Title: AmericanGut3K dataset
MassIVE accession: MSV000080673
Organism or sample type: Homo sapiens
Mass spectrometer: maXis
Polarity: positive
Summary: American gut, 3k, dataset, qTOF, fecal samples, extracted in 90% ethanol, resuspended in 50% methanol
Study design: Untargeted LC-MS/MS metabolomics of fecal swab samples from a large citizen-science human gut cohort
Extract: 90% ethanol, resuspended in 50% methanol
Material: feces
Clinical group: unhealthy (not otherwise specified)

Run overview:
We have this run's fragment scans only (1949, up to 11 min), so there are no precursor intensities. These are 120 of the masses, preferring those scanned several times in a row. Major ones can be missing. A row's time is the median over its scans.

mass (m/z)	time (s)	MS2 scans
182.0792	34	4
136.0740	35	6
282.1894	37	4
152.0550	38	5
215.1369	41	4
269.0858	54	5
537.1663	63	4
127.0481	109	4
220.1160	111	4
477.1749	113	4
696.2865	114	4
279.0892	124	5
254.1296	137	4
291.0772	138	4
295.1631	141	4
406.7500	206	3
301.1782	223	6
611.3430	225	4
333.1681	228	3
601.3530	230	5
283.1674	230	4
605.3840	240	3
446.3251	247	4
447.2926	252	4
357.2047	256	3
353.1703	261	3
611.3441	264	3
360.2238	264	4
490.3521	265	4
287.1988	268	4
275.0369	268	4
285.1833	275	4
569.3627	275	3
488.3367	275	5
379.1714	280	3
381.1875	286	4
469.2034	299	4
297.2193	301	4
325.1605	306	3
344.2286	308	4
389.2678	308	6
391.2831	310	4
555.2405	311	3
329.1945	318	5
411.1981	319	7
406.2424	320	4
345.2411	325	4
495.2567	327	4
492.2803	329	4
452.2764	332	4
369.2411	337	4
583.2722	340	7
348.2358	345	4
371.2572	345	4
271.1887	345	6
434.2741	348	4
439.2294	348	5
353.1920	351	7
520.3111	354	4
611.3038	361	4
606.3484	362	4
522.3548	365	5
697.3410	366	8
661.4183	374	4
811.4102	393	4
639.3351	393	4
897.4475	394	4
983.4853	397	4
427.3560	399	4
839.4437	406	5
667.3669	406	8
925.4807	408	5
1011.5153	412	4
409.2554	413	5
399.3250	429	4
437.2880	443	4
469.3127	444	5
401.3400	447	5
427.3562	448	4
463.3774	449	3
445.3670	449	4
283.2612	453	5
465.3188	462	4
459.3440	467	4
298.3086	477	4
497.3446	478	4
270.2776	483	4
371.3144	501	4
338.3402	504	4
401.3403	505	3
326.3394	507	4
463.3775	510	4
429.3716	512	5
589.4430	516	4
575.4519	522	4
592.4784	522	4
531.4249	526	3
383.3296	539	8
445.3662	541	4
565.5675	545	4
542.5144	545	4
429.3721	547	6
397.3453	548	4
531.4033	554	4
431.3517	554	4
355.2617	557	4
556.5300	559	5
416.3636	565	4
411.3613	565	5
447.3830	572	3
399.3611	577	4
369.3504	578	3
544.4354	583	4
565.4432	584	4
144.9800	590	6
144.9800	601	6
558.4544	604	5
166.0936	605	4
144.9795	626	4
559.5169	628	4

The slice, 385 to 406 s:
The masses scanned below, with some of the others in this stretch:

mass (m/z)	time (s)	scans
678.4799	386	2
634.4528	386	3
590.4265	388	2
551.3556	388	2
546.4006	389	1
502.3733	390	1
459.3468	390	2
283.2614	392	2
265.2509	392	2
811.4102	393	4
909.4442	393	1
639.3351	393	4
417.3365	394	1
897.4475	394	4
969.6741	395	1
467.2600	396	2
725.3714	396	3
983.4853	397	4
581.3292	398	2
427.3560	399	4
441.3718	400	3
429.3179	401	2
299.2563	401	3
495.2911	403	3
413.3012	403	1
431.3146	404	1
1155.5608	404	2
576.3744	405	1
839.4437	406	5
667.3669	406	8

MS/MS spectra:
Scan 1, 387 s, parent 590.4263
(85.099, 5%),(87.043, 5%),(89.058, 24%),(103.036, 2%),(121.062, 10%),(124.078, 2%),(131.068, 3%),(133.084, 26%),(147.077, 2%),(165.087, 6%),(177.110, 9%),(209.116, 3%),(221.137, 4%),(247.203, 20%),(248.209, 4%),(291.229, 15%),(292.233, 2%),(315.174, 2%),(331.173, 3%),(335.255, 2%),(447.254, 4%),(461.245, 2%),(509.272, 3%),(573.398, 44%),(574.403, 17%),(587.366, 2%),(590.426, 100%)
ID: Mass differences fit NH3 to 573.398. By mass alone: 89.058 C4H9O2+, 87.043 C4H7O2+, 85.099 C6H13+. No formula scored well. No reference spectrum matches.

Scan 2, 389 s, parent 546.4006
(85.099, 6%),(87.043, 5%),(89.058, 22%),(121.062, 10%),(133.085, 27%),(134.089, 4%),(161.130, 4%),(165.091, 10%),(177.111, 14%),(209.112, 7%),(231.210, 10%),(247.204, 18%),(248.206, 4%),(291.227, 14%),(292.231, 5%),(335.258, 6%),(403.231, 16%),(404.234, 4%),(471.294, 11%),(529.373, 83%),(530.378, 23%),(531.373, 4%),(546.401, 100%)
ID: Mass differences fit NH3 to 529.373. By mass alone: 89.058 C4H9O2+, 87.043 C4H7O2+, 85.099 C6H13+. No formula scored well. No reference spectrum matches.

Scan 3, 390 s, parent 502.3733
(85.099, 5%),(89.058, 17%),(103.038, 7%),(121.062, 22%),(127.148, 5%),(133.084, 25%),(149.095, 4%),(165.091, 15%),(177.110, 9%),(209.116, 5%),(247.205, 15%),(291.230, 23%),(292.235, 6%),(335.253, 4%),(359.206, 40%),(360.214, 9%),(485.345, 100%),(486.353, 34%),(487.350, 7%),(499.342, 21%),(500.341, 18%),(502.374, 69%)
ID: Mass differences fit NH3 to 485.345. By mass alone: 127.148 C9H19+, 103.038 C4H7O3+, 89.058 C4H9O2+, 85.099 C6H13+. No formula scored well. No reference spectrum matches.

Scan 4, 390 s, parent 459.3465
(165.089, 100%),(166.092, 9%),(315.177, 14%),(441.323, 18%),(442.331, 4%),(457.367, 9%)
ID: Ion C29H47O4+, likely [M+H]+ of C29H46O4; structure open.
Assigned peaks: 165.089 C10H13O2+

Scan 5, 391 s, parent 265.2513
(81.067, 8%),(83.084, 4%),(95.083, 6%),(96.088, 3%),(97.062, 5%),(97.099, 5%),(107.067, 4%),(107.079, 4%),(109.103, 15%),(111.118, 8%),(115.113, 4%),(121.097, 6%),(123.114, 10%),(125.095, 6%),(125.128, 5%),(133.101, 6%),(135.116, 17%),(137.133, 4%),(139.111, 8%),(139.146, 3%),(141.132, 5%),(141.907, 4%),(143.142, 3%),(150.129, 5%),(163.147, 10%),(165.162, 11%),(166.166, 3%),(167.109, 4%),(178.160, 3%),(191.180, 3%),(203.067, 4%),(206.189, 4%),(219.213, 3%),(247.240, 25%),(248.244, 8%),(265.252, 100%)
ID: Mass differences fit H2O to 247.240. By mass alone: 165.162 C12H21+, 163.147 C12H19+, 139.146 C10H19+, 139.111 C9H15O+, 135.116 C10H15+, 97.099 C7H13+, 83.084 C6H11+. No formula scored well. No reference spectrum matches.

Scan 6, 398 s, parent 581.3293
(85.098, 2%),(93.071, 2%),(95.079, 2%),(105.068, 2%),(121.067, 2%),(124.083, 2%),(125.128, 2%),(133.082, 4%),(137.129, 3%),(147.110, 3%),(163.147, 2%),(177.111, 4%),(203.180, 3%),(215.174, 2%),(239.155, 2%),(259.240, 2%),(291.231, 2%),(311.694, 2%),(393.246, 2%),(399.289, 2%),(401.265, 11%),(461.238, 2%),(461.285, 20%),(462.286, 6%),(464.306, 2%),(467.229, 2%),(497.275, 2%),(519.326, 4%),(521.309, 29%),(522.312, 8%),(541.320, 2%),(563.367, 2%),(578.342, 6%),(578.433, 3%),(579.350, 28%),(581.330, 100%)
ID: Mass differences fit C2H4O2 to 521.309, C6H12O6 to 401.265. By mass alone: 163.147 C12H19+. No formula scored well. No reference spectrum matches.

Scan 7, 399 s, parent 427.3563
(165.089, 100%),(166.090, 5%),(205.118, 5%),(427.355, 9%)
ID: Ion C29H47O2+, likely [M+H]+ of C29H46O2; structure open.
Assigned peaks: 427.355 C29H47O2+ precursor | 165.089 C10H13O2+

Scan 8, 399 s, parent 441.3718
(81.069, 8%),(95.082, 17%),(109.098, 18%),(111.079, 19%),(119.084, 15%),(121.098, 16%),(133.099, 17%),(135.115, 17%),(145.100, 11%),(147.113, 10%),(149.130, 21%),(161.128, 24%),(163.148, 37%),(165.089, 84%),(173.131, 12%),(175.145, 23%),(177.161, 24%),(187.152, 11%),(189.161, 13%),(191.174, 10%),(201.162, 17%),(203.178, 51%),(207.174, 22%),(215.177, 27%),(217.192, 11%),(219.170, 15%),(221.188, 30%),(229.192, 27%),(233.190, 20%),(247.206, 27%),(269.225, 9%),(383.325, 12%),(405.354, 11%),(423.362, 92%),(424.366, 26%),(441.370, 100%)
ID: The ion is C30H49O2+.
Assigned peaks: 441.370 C30H49O2+ precursor | 383.325 C27H43O+ loss of C3H6O | 229.192 C17H25+ | 221.188 C15H25O+ | 219.170 C15H23O+ | 217.192 C16H25+ | 215.177 C16H23+ | 203.178 C15H23+ | 201.162 C15H21+ | 189.161 C14H21+ | 177.161 C13H21+ | 175.145 C13H19+ | 173.131 C13H17+ | 165.089 C10H13O2+ | 149.130 C11H17+ | 145.100 C11H13+ | 135.115 C10H15+ | 133.099 C10H13+ | 119.084 C9H11+ | 111.079 C7H11O+ | 81.069 C6H9+

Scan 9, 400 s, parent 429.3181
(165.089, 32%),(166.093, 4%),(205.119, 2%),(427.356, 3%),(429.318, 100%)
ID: Tentative composition C24H45O6+. A better scan would help confirm this.
Assigned peaks: 429.318 C24H45O6+ precursor | 205.119 C13H17O2+ | 165.089 C10H13O2+

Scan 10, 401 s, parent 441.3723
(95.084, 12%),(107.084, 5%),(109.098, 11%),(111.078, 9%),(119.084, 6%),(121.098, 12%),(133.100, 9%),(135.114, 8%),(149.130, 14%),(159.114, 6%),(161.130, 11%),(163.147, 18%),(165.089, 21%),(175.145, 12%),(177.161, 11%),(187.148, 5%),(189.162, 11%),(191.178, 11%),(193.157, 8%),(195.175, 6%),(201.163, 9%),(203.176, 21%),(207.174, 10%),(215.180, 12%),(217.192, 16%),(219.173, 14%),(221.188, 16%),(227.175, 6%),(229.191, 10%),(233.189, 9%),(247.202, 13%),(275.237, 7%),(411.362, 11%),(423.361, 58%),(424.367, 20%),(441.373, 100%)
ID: Mass differences fit H2O to 423.361, CH2O to 411.362. By mass alone: 163.147 C12H19+, 161.130 C12H17+, 133.100 C10H13+, 119.084 C9H11+. Tentative formulas, best first: C27H53O2S+ 0.14. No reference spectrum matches.

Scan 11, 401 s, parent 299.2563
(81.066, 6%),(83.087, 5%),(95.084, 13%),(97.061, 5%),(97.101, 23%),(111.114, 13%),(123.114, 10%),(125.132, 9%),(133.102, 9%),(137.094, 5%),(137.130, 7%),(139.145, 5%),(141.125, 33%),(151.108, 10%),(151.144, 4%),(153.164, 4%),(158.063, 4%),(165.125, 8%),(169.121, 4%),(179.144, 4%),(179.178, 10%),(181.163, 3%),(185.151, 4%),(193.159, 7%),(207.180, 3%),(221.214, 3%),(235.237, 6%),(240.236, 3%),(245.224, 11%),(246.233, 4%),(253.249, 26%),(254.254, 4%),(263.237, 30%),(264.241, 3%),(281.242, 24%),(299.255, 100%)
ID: Ion C18H35O3+, likely [M+H]+ of C18H34O3; structure open.
Chance of each structure for C18H34O3 [M+H]+: 10-Oxooctadecanoic acid, CCCCCCCCC(=O)CCCCCCCCC(=O)O: 26% | FA 18:1+1O, CCCCCCCCC1OC1CCCCCCCC(=O)O: 5% | other: 69%
Assigned peaks: 299.255 C18H35O3+ precursor | 281.242 C18H33O2+ loss of H2O | 253.249 C17H33O+ loss of CH2O2 | 245.224 C18H29+ loss of 3 H2O | 185.151 C11H21O2+ | 179.178 C13H23+ | 169.121 C10H17O2+ | 141.125 C9H17O+ | 137.130 C10H17+ | 137.094 C9H13O+ | 125.132 C9H17+ | 97.101 C7H13+ | 95.084 C7H11+

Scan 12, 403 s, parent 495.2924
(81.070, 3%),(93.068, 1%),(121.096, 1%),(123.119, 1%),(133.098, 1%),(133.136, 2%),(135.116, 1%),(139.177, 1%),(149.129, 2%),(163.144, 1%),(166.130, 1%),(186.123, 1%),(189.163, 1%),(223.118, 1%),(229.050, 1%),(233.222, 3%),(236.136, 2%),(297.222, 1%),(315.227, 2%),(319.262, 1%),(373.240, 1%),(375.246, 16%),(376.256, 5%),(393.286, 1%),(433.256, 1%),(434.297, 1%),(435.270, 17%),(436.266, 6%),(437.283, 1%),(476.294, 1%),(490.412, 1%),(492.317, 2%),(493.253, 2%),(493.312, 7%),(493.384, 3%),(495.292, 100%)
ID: Mass differences fit C2H4O2 to 435.270, C6H12O6 to 315.227. By mass alone: 135.116 C10H15+, 93.068 C7H9+, 81.070 C6H9+. No formula scored well. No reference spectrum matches.

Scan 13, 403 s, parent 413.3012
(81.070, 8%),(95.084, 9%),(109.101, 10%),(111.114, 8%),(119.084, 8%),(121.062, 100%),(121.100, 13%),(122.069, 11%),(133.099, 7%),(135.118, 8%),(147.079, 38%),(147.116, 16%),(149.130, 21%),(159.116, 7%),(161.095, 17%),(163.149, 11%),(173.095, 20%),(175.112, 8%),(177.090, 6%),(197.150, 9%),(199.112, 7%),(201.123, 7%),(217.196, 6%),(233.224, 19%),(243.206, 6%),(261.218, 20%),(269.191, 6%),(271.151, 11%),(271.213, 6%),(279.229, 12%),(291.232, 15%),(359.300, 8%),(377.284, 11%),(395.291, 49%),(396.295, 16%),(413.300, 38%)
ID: The ion is C27H41O3+.
Assigned peaks: 413.300 C27H41O3+ precursor | 395.291 C27H39O2+ loss of H2O | 279.229 C18H31O2+ | 261.218 C18H29O+ | 233.224 C17H29+ | 197.150 C12H21O2+ | 173.095 C12H13O+ | 161.095 C11H13O+ | 159.116 C12H15+ | 149.130 C11H17+ | 147.079 C10H11O+ | 133.099 C10H13+ | 121.100 C9H13+ | 121.062 C8H9O+ | 119.084 C9H11+ | 109.101 C8H13+ | 95.084 C7H11+ | 81.070 C6H9+

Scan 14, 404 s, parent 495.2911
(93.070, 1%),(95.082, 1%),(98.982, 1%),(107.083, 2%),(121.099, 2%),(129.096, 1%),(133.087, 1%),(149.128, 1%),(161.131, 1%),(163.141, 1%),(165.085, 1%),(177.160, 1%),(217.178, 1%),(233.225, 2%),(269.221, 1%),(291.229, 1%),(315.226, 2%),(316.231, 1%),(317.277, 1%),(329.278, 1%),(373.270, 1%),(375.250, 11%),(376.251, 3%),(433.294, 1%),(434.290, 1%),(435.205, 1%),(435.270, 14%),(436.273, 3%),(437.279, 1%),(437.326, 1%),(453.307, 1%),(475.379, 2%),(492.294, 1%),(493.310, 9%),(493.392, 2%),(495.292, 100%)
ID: Mass differences fit C2H4O2 to 435.270, C6H12O6 to 315.226. By mass alone: 163.141 C7H19N2O2+, 161.131 C12H17+. No formula scored well. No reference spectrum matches.

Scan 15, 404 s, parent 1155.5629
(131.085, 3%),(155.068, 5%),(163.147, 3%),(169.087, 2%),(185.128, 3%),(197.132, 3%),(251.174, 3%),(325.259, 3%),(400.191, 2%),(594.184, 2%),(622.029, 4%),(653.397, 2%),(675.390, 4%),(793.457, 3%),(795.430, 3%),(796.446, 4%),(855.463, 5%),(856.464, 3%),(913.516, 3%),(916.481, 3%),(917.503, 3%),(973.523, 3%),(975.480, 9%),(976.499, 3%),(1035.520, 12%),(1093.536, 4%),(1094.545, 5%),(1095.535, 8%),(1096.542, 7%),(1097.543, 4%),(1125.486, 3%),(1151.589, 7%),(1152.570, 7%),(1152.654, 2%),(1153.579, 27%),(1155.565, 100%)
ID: Mass differences fit C2H4O2 to 1095.535. By mass alone: 163.147 C12H19+, 131.085 C10H11+. No formula scored well. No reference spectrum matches.

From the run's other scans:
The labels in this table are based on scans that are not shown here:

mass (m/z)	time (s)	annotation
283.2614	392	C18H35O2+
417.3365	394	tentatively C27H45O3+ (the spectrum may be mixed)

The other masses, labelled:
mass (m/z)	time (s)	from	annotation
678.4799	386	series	likely a PEG-type polymer or detergent, one of a series 44.026 Da apart in neutral mass
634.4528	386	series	likely a PEG-type polymer or detergent, one of a series 44.026 Da apart in neutral mass
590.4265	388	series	likely a PEG-type polymer or detergent, one of a series 44.026 Da apart in neutral mass
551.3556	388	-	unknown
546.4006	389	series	likely a PEG-type polymer or detergent, one of a series 44.026 Da apart in neutral mass
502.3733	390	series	likely a PEG-type polymer or detergent, one of a series 44.026 Da apart in neutral mass
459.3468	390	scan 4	probably C29H46O4 [M+H]+
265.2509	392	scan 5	unknown
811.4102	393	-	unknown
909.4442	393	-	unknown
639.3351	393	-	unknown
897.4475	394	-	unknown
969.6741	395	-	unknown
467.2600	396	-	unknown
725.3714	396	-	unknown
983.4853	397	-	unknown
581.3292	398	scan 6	unknown
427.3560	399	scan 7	probably C29H46O2 [M+H]+
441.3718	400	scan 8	C30H49O2+
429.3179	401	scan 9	tentatively C24H45O6+
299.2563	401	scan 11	probably C18H34O3 [M+H]+
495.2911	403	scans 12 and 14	unknown
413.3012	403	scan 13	C27H41O3+
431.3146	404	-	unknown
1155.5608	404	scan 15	unknown
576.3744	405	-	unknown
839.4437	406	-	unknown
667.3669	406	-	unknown